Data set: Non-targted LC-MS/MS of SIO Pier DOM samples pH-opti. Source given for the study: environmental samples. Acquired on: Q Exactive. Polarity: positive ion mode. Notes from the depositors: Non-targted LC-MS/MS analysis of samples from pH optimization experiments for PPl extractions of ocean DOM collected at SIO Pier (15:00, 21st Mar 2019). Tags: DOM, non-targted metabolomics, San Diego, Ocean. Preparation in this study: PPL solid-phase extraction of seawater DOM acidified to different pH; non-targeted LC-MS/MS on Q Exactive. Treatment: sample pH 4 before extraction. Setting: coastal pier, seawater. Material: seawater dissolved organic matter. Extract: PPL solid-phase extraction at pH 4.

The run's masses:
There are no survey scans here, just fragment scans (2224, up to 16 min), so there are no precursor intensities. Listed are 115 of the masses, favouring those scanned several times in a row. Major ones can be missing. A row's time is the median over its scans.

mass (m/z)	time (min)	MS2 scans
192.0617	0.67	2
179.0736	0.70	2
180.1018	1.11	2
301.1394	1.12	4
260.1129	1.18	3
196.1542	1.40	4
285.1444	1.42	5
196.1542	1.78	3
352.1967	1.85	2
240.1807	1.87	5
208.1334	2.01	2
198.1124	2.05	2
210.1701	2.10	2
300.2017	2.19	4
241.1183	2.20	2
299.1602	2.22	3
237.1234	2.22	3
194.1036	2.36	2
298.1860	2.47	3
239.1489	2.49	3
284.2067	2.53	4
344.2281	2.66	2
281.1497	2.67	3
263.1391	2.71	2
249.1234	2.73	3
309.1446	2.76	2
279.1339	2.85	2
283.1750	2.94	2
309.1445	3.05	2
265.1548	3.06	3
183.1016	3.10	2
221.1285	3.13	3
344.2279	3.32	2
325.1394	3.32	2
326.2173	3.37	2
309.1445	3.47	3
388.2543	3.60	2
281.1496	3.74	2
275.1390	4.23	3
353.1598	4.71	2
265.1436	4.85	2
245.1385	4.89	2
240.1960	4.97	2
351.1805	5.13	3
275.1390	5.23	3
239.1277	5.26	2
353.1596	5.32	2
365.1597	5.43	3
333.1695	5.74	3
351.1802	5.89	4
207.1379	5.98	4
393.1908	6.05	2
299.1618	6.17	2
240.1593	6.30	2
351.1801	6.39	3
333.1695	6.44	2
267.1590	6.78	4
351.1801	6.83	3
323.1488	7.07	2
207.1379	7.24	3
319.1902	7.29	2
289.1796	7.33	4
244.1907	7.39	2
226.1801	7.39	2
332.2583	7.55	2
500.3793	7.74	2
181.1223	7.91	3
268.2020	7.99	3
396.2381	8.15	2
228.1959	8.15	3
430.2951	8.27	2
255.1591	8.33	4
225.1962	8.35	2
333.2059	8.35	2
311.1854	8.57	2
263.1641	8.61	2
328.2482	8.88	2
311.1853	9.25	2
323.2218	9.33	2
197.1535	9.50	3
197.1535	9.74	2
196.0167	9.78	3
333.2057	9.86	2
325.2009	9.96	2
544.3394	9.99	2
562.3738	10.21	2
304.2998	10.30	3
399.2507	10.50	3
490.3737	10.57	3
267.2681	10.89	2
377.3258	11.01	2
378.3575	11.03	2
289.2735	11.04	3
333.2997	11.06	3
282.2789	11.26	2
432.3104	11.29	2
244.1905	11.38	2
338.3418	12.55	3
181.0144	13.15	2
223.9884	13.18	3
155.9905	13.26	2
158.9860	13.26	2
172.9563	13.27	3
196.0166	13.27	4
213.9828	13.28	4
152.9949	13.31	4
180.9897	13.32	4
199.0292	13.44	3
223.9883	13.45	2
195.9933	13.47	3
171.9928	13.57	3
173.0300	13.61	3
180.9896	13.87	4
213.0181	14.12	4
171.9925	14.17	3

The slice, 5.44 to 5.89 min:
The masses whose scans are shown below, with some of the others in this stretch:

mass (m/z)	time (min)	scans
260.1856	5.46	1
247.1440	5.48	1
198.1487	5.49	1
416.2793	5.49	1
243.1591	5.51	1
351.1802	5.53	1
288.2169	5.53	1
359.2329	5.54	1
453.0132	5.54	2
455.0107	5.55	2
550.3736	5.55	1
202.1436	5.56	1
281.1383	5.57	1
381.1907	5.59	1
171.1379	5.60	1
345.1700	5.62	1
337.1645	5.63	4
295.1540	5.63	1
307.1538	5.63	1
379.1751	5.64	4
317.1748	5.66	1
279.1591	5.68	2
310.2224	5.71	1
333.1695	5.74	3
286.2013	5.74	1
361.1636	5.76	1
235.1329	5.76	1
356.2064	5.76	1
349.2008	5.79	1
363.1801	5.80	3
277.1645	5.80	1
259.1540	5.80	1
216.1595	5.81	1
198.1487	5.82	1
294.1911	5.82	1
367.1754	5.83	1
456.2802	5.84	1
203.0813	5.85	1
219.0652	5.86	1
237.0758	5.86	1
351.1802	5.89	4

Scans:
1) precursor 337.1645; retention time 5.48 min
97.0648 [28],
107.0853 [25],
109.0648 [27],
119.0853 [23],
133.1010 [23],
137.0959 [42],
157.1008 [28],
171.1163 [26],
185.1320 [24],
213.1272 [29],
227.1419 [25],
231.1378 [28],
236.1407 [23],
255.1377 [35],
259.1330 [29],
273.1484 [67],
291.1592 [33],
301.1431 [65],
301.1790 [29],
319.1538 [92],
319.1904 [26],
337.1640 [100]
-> The ion is C18H25O6+.
Peak assignments: m/z 337.1640 C18H25O6+ (precursor); m/z 319.1538 C18H23O5+ loss of H2O; m/z 301.1431 C18H21O4+ loss of 2 H2O; m/z 291.1592 C17H23O4+ loss of CH2O2; m/z 273.1484 C17H21O3+ loss of CH2O2 + H2O; m/z 259.1330 C16H19O3+ loss of C2H6O3; m/z 255.1377 C17H19O2+; m/z 236.1407 C14H20O3+•; m/z 231.1378 C15H19O2+; m/z 213.1272 C15H17O+; m/z 185.1320 C14H17+; m/z 171.1163 C13H15+; m/z 157.1008 C12H13+; m/z 137.0959 C9H13O+; m/z 133.1010 C10H13+; m/z 119.0853 C9H11+; m/z 109.0648 C7H9O+; m/z 107.0853 C8H11+; m/z 97.0648 C6H9O+

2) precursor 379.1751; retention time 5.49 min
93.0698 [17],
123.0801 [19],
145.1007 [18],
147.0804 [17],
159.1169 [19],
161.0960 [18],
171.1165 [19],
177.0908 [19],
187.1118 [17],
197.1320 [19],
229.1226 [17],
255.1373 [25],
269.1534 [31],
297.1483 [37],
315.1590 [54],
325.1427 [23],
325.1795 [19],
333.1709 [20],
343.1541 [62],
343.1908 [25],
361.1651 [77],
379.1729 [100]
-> Likely formula C20H26O7 ([M+H]+, ion C20H27O7+).
Peak assignments: m/z 379.1729 C20H27O7+ (precursor); m/z 361.1651 C20H25O6+ loss of H2O; m/z 343.1541 C20H23O5+ loss of 2 H2O; m/z 325.1427 C20H21O4+ loss of 3 H2O; m/z 315.1590 C19H23O4+ loss of CH2O2 + H2O; m/z 297.1483 C19H21O3+; m/z 269.1534 C18H21O2+; m/z 255.1373 C17H19O2+; m/z 229.1226 C15H17O2+; m/z 197.1320 C15H17+; m/z 187.1118 C13H15O+; m/z 177.0908 C11H13O2+; m/z 171.1165 C13H15+; m/z 161.0960 C11H13O+; m/z 159.1169 C12H15+; m/z 147.0804 C10H11O+; m/z 145.1007 C11H13+; m/z 123.0801 C8H11O+; m/z 93.0698 C7H9+

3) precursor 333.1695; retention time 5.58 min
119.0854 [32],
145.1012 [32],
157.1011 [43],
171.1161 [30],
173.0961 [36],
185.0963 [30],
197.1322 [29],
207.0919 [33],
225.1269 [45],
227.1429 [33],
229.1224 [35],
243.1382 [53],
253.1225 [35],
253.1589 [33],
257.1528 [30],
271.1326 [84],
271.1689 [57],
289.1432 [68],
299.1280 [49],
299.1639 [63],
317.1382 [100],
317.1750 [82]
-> The ion is C19H25O5+.
Peak assignments: m/z 317.1382 C18H21O5+ loss of CH4; m/z 299.1280 C18H19O4+; m/z 289.1432 C17H21O4+ loss of C2H4O; m/z 271.1689 C18H23O2+ loss of CH2O3; m/z 271.1326 C17H19O3+ loss of C2H6O2; m/z 257.1528 C17H21O2+ loss of C2H4O3; m/z 253.1589 C18H21O+ loss of CH4O4; m/z 253.1225 C17H17O2+; m/z 243.1382 C16H19O2+ loss of C3H6O3; m/z 229.1224 C15H17O2+; m/z 227.1429 C16H19O+; m/z 225.1269 C16H17O+; m/z 197.1322 C15H17+; m/z 185.0963 C13H13O+; m/z 173.0961 C12H13O+; m/z 171.1161 C13H15+; m/z 157.1011 C12H13+; m/z 145.1012 C11H13+; m/z 119.0854 C9H11+

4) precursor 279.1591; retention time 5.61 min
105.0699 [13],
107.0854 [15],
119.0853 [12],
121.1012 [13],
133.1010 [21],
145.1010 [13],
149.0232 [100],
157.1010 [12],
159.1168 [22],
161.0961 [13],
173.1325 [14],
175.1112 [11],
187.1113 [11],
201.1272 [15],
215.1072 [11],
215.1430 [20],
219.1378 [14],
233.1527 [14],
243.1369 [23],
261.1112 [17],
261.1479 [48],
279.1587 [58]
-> Likely formula C16H22O4 ([M+H]+, ion C16H23O4+).
Peak assignments: m/z 279.1587 C16H23O4+ (precursor); m/z 261.1479 C16H21O3+ loss of H2O; m/z 243.1369 C16H19O2+ loss of 2 H2O; m/z 233.1527 C15H21O2+ loss of CH2O2; m/z 219.1378 C14H19O2+ loss of C2H4O2; m/z 215.1430 C15H19O+ loss of CH2O2 + H2O; m/z 215.1072 C14H15O2+; m/z 201.1272 C14H17O+ loss of C2H6O3; m/z 187.1113 C13H15O+ loss of C3H8O3; m/z 175.1112 C12H15O+; m/z 173.1325 C13H17+; m/z 161.0961 C11H13O+; m/z 159.1168 C12H15+; m/z 157.1010 C12H13+; m/z 149.0232 C8H5O3+; m/z 145.1010 C11H13+; m/z 133.1010 C10H13+; m/z 121.1012 C9H13+; m/z 119.0853 C9H11+; m/z 107.0854 C8H11+; m/z 105.0699 C8H9+
Chance of each structure for C16H22O4 [M+H]+: Dibutyl phthalate, CCCCOC(=O)c1ccccc1C(=O)OCCCC 0.15; CC1CCC2C(C)C(=O)OC34OC5(C)CCC1C23C4O5 0.07; CC1=C(C=O)OC2OC3(C)CCC4C(C)CCC1C24O3 0.04; something else 0.74

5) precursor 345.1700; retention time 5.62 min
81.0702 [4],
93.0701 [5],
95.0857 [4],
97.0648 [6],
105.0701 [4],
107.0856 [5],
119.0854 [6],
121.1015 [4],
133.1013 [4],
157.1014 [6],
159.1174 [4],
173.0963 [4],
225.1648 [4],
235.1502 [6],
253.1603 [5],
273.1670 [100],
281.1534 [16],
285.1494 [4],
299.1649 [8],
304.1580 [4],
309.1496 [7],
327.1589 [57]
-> Ion formula probably C20H25O5+.

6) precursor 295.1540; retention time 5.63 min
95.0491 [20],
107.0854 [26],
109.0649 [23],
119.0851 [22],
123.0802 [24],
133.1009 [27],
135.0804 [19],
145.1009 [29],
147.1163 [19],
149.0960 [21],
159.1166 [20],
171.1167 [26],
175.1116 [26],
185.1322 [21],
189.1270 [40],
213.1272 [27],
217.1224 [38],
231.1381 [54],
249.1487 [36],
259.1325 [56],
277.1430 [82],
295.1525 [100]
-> Likely formula C16H22O5 ([M+H]+, ion C16H23O5+).
Peak assignments: m/z 295.1525 C16H23O5+ (precursor); m/z 277.1430 C16H21O4+ loss of H2O; m/z 259.1325 C16H19O3+ loss of 2 H2O; m/z 249.1487 C15H21O3+ loss of CH2O2; m/z 231.1381 C15H19O2+ loss of CH2O2 + H2O; m/z 217.1224 C14H17O2+ loss of C2H6O3; m/z 213.1272 C15H17O+; m/z 189.1270 C13H17O+; m/z 185.1322 C14H17+; m/z 175.1116 C12H15O+; m/z 171.1167 C13H15+; m/z 159.1166 C12H15+; m/z 149.0960 C10H13O+; m/z 147.1163 C11H15+; m/z 145.1009 C11H13+; m/z 135.0804 C9H11O+; m/z 133.1009 C10H13+; m/z 123.0802 C8H11O+; m/z 119.0851 C9H11+; m/z 109.0649 C7H9O+; m/z 107.0854 C8H11+; m/z 95.0491 C6H7O+

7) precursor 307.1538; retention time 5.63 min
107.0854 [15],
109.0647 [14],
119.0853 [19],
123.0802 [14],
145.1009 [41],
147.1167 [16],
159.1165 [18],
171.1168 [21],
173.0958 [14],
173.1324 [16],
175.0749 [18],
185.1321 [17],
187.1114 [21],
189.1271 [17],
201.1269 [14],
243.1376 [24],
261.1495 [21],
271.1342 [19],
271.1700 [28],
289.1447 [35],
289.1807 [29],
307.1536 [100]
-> Likely formula C17H22O5 ([M+H]+, ion C17H23O5+).
Peak assignments: m/z 307.1536 C17H23O5+ (precursor); m/z 243.1376 C16H19O2+ loss of CH2O2 + H2O; m/z 201.1269 C14H17O+; m/z 189.1271 C13H17O+; m/z 187.1114 C13H15O+; m/z 185.1321 C14H17+; m/z 175.0749 C11H11O2+; m/z 173.1324 C13H17+; m/z 173.0958 C12H13O+; m/z 171.1168 C13H15+; m/z 159.1165 C12H15+; m/z 147.1167 C11H15+; m/z 145.1009 C11H13+; m/z 123.0802 C8H11O+; m/z 119.0853 C9H11+; m/z 109.0647 C7H9O+; m/z 107.0854 C8H11+

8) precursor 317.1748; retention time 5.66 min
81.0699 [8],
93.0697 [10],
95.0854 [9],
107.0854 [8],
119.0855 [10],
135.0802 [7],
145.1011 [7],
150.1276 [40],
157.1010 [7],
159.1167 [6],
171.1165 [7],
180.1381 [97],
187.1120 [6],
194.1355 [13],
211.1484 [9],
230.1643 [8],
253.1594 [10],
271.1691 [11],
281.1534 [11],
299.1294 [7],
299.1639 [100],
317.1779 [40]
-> The ion is C19H25O4+.
Peak assignments: m/z 317.1779 C19H25O4+ (precursor); m/z 299.1639 C19H23O3+ loss of H2O; m/z 281.1534 C19H21O2+ loss of 2 H2O; m/z 271.1691 C18H23O2+ loss of CH2O2; m/z 253.1594 C18H21O+ loss of CH2O2 + H2O; m/z 211.1484 C16H19+; m/z 187.1120 C13H15O+; m/z 171.1165 C13H15+; m/z 159.1167 C12H15+; m/z 157.1010 C12H13+; m/z 145.1011 C11H13+; m/z 135.0802 C9H11O+; m/z 119.0855 C9H11+; m/z 107.0854 C8H11+; m/z 95.0854 C7H11+; m/z 93.0697 C7H9+; m/z 81.0699 C6H9+

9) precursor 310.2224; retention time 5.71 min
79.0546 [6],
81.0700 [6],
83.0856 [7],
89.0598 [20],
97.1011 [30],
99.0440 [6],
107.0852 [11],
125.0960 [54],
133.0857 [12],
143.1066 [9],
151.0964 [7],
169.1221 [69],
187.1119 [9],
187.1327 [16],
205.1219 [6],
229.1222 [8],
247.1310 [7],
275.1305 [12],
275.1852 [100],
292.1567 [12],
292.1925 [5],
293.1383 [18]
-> Likely formula C14H28O6 ([M+NH4]+, ion C14H32NO6+).
Peak assignments: m/z 275.1852 C14H27O5+ loss of H2O + NH3; m/z 169.1221 C10H17O2+; m/z 151.0964 C6H15O4+; m/z 143.1066 C8H15O2+; m/z 133.0857 C6H13O3+; m/z 125.0960 C8H13O+; m/z 107.0852 C8H11+; m/z 99.0440 C5H7O2+; m/z 97.1011 C7H13+; m/z 89.0598 C4H9O2+; m/z 83.0856 C6H11+; m/z 81.0700 C6H9+; m/z 79.0546 C6H7+
Chance of each structure for C14H28O6 [M+NH4]+: O=C(CCCCCCCO)OCCOCCOCCO (in silico) 0.10; CCC(O)CCCCC(=O)OCCOCCOCCO (in silico) 0.03; something else 0.87

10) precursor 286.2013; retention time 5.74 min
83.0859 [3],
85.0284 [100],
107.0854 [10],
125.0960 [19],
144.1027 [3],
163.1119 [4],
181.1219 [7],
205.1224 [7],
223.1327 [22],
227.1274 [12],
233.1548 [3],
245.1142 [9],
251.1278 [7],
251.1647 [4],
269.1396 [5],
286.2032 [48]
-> Fragments are those of a acylcarnitine. Mass fits CAR 8:1, C15H27NO4, as [M+H]+.
Peak assignments: m/z 286.2032 C15H28NO4+ (precursor); m/z 227.1274 C12H19O4+ loss of C3H9N; m/z 223.1327 C13H19O3+; m/z 205.1224 C13H17O2+; m/z 181.1219 C11H17O2+; m/z 125.0960 C8H13O+; m/z 107.0854 C8H11+; m/z 85.0284 C4H5O2+

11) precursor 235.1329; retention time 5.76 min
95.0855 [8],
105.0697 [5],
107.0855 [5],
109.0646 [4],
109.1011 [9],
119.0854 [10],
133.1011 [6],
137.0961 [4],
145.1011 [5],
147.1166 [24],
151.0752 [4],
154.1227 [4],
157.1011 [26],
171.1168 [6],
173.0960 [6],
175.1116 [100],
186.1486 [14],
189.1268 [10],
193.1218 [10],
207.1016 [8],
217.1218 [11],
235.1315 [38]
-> The ion is C14H19O3+.
Peak assignments: m/z 235.1315 C14H19O3+ (precursor); m/z 217.1218 C14H17O2+ loss of H2O; m/z 207.1016 C12H15O3+ loss of C2H4; m/z 193.1218 C12H17O2+ loss of C2H2O; m/z 189.1268 C13H17O+ loss of CH2O2; m/z 175.1116 C12H15O+ loss of C2H4O2; m/z 173.0960 C12H13O+ loss of C2H6O2; m/z 171.1168 C13H15+ loss of CH2O2 + H2O; m/z 157.1011 C12H13+ loss of C2H6O3; m/z 147.1166 C11H15+ loss of C3H4O3; m/z 145.1011 C11H13+ loss of C3H6O3; m/z 137.0961 C9H13O+ loss of C5H6O2; m/z 133.1011 C10H13+; m/z 119.0854 C9H11+; m/z 109.1011 C8H13+; m/z 109.0646 C7H9O+; m/z 107.0855 C8H11+; m/z 105.0697 C8H9+; m/z 95.0855 C7H11+

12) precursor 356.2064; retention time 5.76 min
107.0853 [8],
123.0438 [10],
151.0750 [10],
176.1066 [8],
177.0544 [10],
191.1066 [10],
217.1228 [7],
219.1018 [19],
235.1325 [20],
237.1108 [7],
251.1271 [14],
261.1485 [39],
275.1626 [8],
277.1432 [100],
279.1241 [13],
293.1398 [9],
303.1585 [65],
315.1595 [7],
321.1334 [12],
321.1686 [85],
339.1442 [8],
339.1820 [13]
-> Likely formula C18H26O6 ([M+NH4]+, ion C18H30NO6+).
Peak assignments: m/z 321.1686 C18H25O5+ loss of H2O + NH3; m/z 303.1585 C18H23O4+ loss of 2 H2O + NH3; m/z 277.1432 C16H21O4+; m/z 261.1485 C16H21O3+; m/z 251.1271 C14H19O4+; m/z 235.1325 C14H19O3+; m/z 191.1066 C12H15O2+; m/z 177.0544 C10H9O3+; m/z 176.1066 C11H14NO+; m/z 151.0750 C9H11O2+; m/z 123.0438 C7H7O2+; m/z 107.0853 C8H11+

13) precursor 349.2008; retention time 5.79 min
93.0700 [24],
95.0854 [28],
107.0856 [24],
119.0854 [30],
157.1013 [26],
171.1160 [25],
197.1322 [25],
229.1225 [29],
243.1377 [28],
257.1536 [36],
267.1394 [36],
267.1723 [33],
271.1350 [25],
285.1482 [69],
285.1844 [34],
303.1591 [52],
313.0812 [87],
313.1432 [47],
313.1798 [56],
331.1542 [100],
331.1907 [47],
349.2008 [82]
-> Likely formula C20H28O5 ([M+H]+, ion C20H29O5+).
Peak assignments: m/z 349.2008 C20H29O5+ (precursor); m/z 331.1907 C20H27O4+ loss of H2O; m/z 313.1798 C20H25O3+ loss of 2 H2O; m/z 303.1591 C18H23O4+ loss of C2H6O; m/z 285.1844 C19H25O2+ loss of CH2O2 + H2O; m/z 285.1482 C18H21O3+; m/z 257.1536 C17H21O2+ loss of C3H8O3; m/z 243.1377 C16H19O2+; m/z 229.1225 C15H17O2+; m/z 197.1322 C15H17+; m/z 171.1160 C13H15+; m/z 157.1013 C12H13+; m/z 119.0854 C9H11+; m/z 107.0856 C8H11+; m/z 95.0854 C7H11+; m/z 93.0700 C7H9+

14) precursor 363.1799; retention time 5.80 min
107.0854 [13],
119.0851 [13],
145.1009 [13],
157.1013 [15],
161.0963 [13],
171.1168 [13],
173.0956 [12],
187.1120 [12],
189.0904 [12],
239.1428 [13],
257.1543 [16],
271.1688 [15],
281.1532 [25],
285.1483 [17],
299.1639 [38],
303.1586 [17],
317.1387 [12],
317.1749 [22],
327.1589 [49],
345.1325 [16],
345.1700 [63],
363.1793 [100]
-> Likely formula C20H26O6 ([M+H]+, ion C20H27O6+).
Peak assignments: m/z 363.1793 C20H27O6+ (precursor); m/z 345.1700 C20H25O5+ loss of H2O; m/z 327.1589 C20H23O4+ loss of 2 H2O; m/z 317.1749 C19H25O4+ loss of CH2O2; m/z 317.1387 C18H21O5+ loss of C2H6O; m/z 303.1586 C18H23O4+ loss of C2H4O2; m/z 299.1639 C19H23O3+ loss of CH2O2 + H2O; m/z 285.1483 C18H21O3+ loss of C2H6O3; m/z 281.1532 C19H21O2+; m/z 271.1688 C18H23O2+ loss of C2H4O4; m/z 257.1543 C17H21O2+; m/z 239.1428 C17H19O+; m/z 189.0904 C12H13O2+; m/z 187.1120 C13H15O+; m/z 173.0956 C12H13O+; m/z 171.1168 C13H15+; m/z 161.0963 C11H13O+; m/z 157.1013 C12H13+; m/z 145.1009 C11H13+; m/z 119.0851 C9H11+; m/z 107.0854 C8H11+

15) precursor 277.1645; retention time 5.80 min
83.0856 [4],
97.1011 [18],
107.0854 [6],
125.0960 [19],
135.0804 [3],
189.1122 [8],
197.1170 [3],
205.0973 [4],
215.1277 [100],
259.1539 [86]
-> Likely formula C13H24O6 ([M+H]+, ion C13H25O6+).
Peak assignments: m/z 259.1539 C13H23O5+ loss of H2O; m/z 215.1277 C11H19O4+ loss of C2H6O2; m/z 189.1122 C9H17O4+ loss of C4H8O2; m/z 125.0960 C8H13O+; m/z 107.0854 C8H11+; m/z 97.1011 C7H13+; m/z 83.0856 C6H11+
Chance of each structure for C13H24O6 [M+H]+: bis(2-hydroxyethyl) nonanedioate, O=C(CCCCCCCC(=O)OCCO)OCCO 0.48; 9-[2-(2-hydroxyethoxy)ethoxy]-9-oxononanoic acid, O=C(O)CCCCCCCC(=O)OCCOCCO 0.10; something else 0.42

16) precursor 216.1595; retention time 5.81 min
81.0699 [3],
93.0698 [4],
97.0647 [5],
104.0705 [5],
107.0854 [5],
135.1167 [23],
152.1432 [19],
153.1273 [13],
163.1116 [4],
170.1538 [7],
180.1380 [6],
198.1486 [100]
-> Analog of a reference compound (CCCC(C)CC(CN)CC(=O)O); mass difference +27.9949, +CO. Formula C11H21NO3, [M+H]+. Treat the relationship as a lead only.
Peak assignments: m/z 198.1486 C11H20NO2+ loss of H2O; m/z 180.1380 C11H18NO+ loss of 2 H2O; m/z 170.1538 C10H20NO+ loss of CH2O2; m/z 163.1116 C11H15O+ loss of 2 H2O + NH3; m/z 153.1273 C10H17O+ loss of CH5NO2; m/z 152.1432 C10H18N+ loss of CH2O2 + H2O; m/z 135.1167 C10H15+; m/z 107.0854 C8H11+; m/z 97.0647 C6H9O+; m/z 93.0698 C7H9+; m/z 81.0699 C6H9+

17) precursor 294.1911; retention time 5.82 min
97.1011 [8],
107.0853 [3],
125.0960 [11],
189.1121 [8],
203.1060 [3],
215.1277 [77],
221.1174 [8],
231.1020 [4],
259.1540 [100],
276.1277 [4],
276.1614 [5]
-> Elutes with scan 15, and the two masses fit one molecule, C13H24O6, as [M+H]+ there and [M+NH4]+ here. The ion is then C13H28NO6+.
Peak assignments: m/z 259.1540 C13H23O5+ loss of H2O + NH3; m/z 215.1277 C11H19O4+; m/z 189.1121 C9H17O4+; m/z 125.0960 C8H13O+; m/z 97.1011 C7H13+
Chance of each structure for C13H24O6 [M+NH4]+: bis(2-hydroxyethyl) nonanedioate, O=C(CCCCCCCC(=O)OCCO)OCCO 0.43; 9-[2-(2-hydroxyethoxy)ethoxy]-9-oxononanoic acid, O=C(O)CCCCCCCC(=O)OCCOCCO 0.18; bis(2-hydroxyethyl) 2,2-di(propan-2-yl)propanedioate, CC(C)C(C(=O)OCCO)(C(=O)OCCO)C(C)C 0.07; something else 0.32

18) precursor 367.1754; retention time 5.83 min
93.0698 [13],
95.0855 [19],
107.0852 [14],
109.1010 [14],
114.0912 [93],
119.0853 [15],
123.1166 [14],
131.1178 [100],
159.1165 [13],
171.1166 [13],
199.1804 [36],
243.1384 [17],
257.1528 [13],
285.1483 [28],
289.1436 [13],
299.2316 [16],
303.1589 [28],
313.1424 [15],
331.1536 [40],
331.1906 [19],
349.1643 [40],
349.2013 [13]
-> Likely formula C19H26O7 ([M+H]+, ion C19H27O7+).
Peak assignments: m/z 349.1643 C19H25O6+ loss of H2O; m/z 331.1536 C19H23O5+ loss of 2 H2O; m/z 313.1424 C19H21O4+ loss of 3 H2O; m/z 303.1589 C18H23O4+ loss of CH2O2 + H2O; m/z 289.1436 C17H21O4+ loss of C2H6O3; m/z 285.1483 C18H21O3+; m/z 257.1528 C17H21O2+; m/z 243.1384 C16H19O2+; m/z 171.1166 C13H15+; m/z 159.1165 C12H15+; m/z 123.1166 C9H15+; m/z 119.0853 C9H11+; m/z 109.1010 C8H13+; m/z 107.0852 C8H11+; m/z 95.0855 C7H11+; m/z 93.0698 C7H9+

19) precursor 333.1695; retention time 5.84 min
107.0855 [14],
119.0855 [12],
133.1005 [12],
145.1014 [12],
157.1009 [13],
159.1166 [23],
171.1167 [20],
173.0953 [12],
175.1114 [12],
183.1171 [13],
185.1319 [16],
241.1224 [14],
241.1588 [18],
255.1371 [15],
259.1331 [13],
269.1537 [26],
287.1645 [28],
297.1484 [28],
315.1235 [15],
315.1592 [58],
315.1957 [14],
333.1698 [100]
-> The ion is C19H25O5+.
Peak assignments: m/z 333.1698 C19H25O5+ (precursor); m/z 315.1592 C19H23O4+ loss of H2O; m/z 297.1484 C19H21O3+ loss of 2 H2O; m/z 287.1645 C18H23O3+ loss of CH2O2; m/z 269.1537 C18H21O2+ loss of CH2O2 + H2O; m/z 259.1331 C16H19O3+ loss of C3H6O2; m/z 255.1371 C17H19O2+ loss of C2H6O3; m/z 241.1588 C17H21O+ loss of C2H4O4; m/z 241.1224 C16H17O2+ loss of C3H8O3; m/z 185.1319 C14H17+; m/z 183.1171 C14H15+; m/z 175.1114 C12H15O+; m/z 173.0953 C12H13O+; m/z 171.1167 C13H15+; m/z 159.1166 C12H15+; m/z 157.1009 C12H13+; m/z 145.1014 C11H13+; m/z 133.1005 C10H13+; m/z 119.0855 C9H11+; m/z 107.0855 C8H11+

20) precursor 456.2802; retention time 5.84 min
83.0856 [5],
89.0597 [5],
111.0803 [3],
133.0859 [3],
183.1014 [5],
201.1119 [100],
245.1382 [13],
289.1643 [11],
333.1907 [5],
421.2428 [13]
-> Likely formula C20H38O10 ([M+NH4]+, ion C20H42NO10+).
Peak assignments: m/z 421.2428 C20H37O9+ loss of H2O + NH3; m/z 245.1382 C12H21O5+; m/z 201.1119 C10H17O4+; m/z 183.1014 C10H15O3+; m/z 89.0597 C4H9O2+; m/z 83.0856 C6H11+
Chance of each structure for C20H38O10 [M+NH4]+: O=C(O)CCCCCCC(=O)OCCOCCOCCOCCOCCOCCO (in silico) 0.18; something else 0.82

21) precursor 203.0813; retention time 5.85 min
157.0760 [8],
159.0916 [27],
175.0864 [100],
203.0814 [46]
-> Likely formula C11H10N2O2 ([M+H]+, ion C11H11N2O2+).
Peak assignments: m/z 203.0814 C11H11N2O2+ (precursor); m/z 175.0864 C10H11N2O+ loss of CO; m/z 159.0916 C10H11N2+ loss of CO2; m/z 157.0760 C10H9N2+ loss of CH2O2
Chance of each structure for C11H10N2O2 [M+H]+: 6,7-dimethylquinoxaline-2-carboxylic acid, Cc1cc2ncc(C(=O)O)nc2cc1C 0.29; something else 0.71

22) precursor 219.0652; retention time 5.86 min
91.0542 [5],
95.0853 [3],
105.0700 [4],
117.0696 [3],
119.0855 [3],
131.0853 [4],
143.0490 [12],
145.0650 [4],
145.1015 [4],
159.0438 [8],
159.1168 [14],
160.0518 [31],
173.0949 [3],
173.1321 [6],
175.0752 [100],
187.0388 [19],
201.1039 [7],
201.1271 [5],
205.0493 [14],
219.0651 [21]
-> The ion is C12H11O4+.
Peak assignments: m/z 219.0651 C12H11O4+ (precursor); m/z 205.0493 C11H9O4+ loss of CH2; m/z 187.0388 C11H7O3+ loss of CH4O; m/z 175.0752 C11H11O2+ loss of CO2; m/z 160.0518 C10H8O2+•; m/z 159.0438 C10H7O2+ loss of C2H4O2; m/z 143.0490 C10H7O+ loss of C2H4O3; m/z 131.0853 C10H11+ loss of C2O4; m/z 91.0542 C7H7+

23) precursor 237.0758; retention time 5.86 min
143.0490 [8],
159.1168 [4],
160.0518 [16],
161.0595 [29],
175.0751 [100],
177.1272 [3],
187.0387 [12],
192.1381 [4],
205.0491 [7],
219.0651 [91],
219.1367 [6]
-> Likely formula C12H12O5 ([M+H]+, ion C12H13O5+).
Peak assignments: m/z 219.0651 C12H11O4+ loss of H2O; m/z 205.0491 C11H9O4+ loss of CH4O; m/z 187.0387 C11H7O3+; m/z 175.0751 C11H11O2+ loss of CH2O3; m/z 161.0595 C10H9O2+ loss of C2H4O3; m/z 160.0518 C10H8O2+•; m/z 143.0490 C10H7O+ loss of C2H6O4

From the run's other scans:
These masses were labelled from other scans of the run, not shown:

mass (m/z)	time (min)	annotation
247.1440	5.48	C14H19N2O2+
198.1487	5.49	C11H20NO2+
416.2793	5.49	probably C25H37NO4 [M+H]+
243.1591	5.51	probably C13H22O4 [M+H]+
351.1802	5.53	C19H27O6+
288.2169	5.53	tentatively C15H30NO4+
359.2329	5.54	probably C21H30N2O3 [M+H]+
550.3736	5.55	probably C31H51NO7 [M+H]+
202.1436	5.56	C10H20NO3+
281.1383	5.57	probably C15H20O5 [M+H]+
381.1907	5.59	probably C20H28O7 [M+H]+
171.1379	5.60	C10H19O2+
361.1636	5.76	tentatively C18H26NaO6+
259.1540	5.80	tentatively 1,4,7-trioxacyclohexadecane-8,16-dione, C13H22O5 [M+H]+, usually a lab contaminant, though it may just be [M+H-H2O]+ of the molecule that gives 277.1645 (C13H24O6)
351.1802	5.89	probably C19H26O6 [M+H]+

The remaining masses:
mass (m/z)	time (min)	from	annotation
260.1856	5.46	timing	probably [M+NH4]+ of the molecule that gives 243.1591 (C13H22O4)
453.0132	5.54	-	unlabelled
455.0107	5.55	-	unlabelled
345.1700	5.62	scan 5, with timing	probably [M+H-2H2O]+ of the molecule that gives 381.1907 (C20H28O7)
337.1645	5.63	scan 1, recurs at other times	C18H25O6+ (perhaps background, or a peak's tail)
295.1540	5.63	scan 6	probably C16H22O5 [M+H]+
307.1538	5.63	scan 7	probably C17H22O5 [M+H]+
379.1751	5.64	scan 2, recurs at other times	probably C20H26O7 [M+H]+ (perhaps background, or a peak's tail)
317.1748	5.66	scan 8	C19H25O4+
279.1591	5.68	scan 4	probably C16H22O4 [M+H]+
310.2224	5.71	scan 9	probably C14H28O6 [M+NH4]+
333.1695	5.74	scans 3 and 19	C19H25O5+
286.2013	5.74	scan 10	CAR 8:1, C15H27NO4 [M+H]+
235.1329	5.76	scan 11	C14H19O3+
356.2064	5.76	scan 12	probably C18H26O6 [M+NH4]+
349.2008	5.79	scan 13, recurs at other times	probably C20H28O5 [M+H]+ (perhaps background, or a peak's tail)
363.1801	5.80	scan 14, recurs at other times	probably C20H26O6 [M+H]+ (perhaps background, or a peak's tail)
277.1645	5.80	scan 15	probably C13H24O6 [M+H]+
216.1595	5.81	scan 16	probably C11H21NO3 [M+H]+
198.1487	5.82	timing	probably [M+H-H2O]+ of the molecule that gives 216.1595 (C11H21NO3)
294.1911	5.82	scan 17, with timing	probably [M+NH4]+ of the molecule that gives 277.1645 (C13H24O6)
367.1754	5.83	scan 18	probably C19H26O7 [M+H]+
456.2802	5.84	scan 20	probably C20H38O10 [M+NH4]+
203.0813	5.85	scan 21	probably C11H10N2O2 [M+H]+
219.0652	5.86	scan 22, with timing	probably [M+H-H2O]+ of the molecule that gives 237.0758 (C12H12O5)
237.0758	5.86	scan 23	probably C12H12O5 [M+H]+

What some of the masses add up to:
- At 5.51 min, 2 masses probably come from one molecule, C13H22O4: 243.1591 [M+H]+ and 260.1856 [M+NH4]+.
- At 5.59 min, 2 masses probably come from one molecule, C20H28O7: 381.1907 [M+H]+ and 345.1700 [M+H-2H2O]+.
- At 5.80 min, 2 masses probably come from one molecule, C13H24O6: 277.1645 [M+H]+ and 294.1911 [M+NH4]+.
- At 5.81 min, 2 masses probably come from one molecule, C11H21NO3: 216.1595 [M+H]+ and 198.1487 [M+H-H2O]+.
- At 5.86 min, 2 masses probably come from one molecule, C12H12O5: 237.0758 [M+H]+ and 219.0652 [M+H-H2O]+.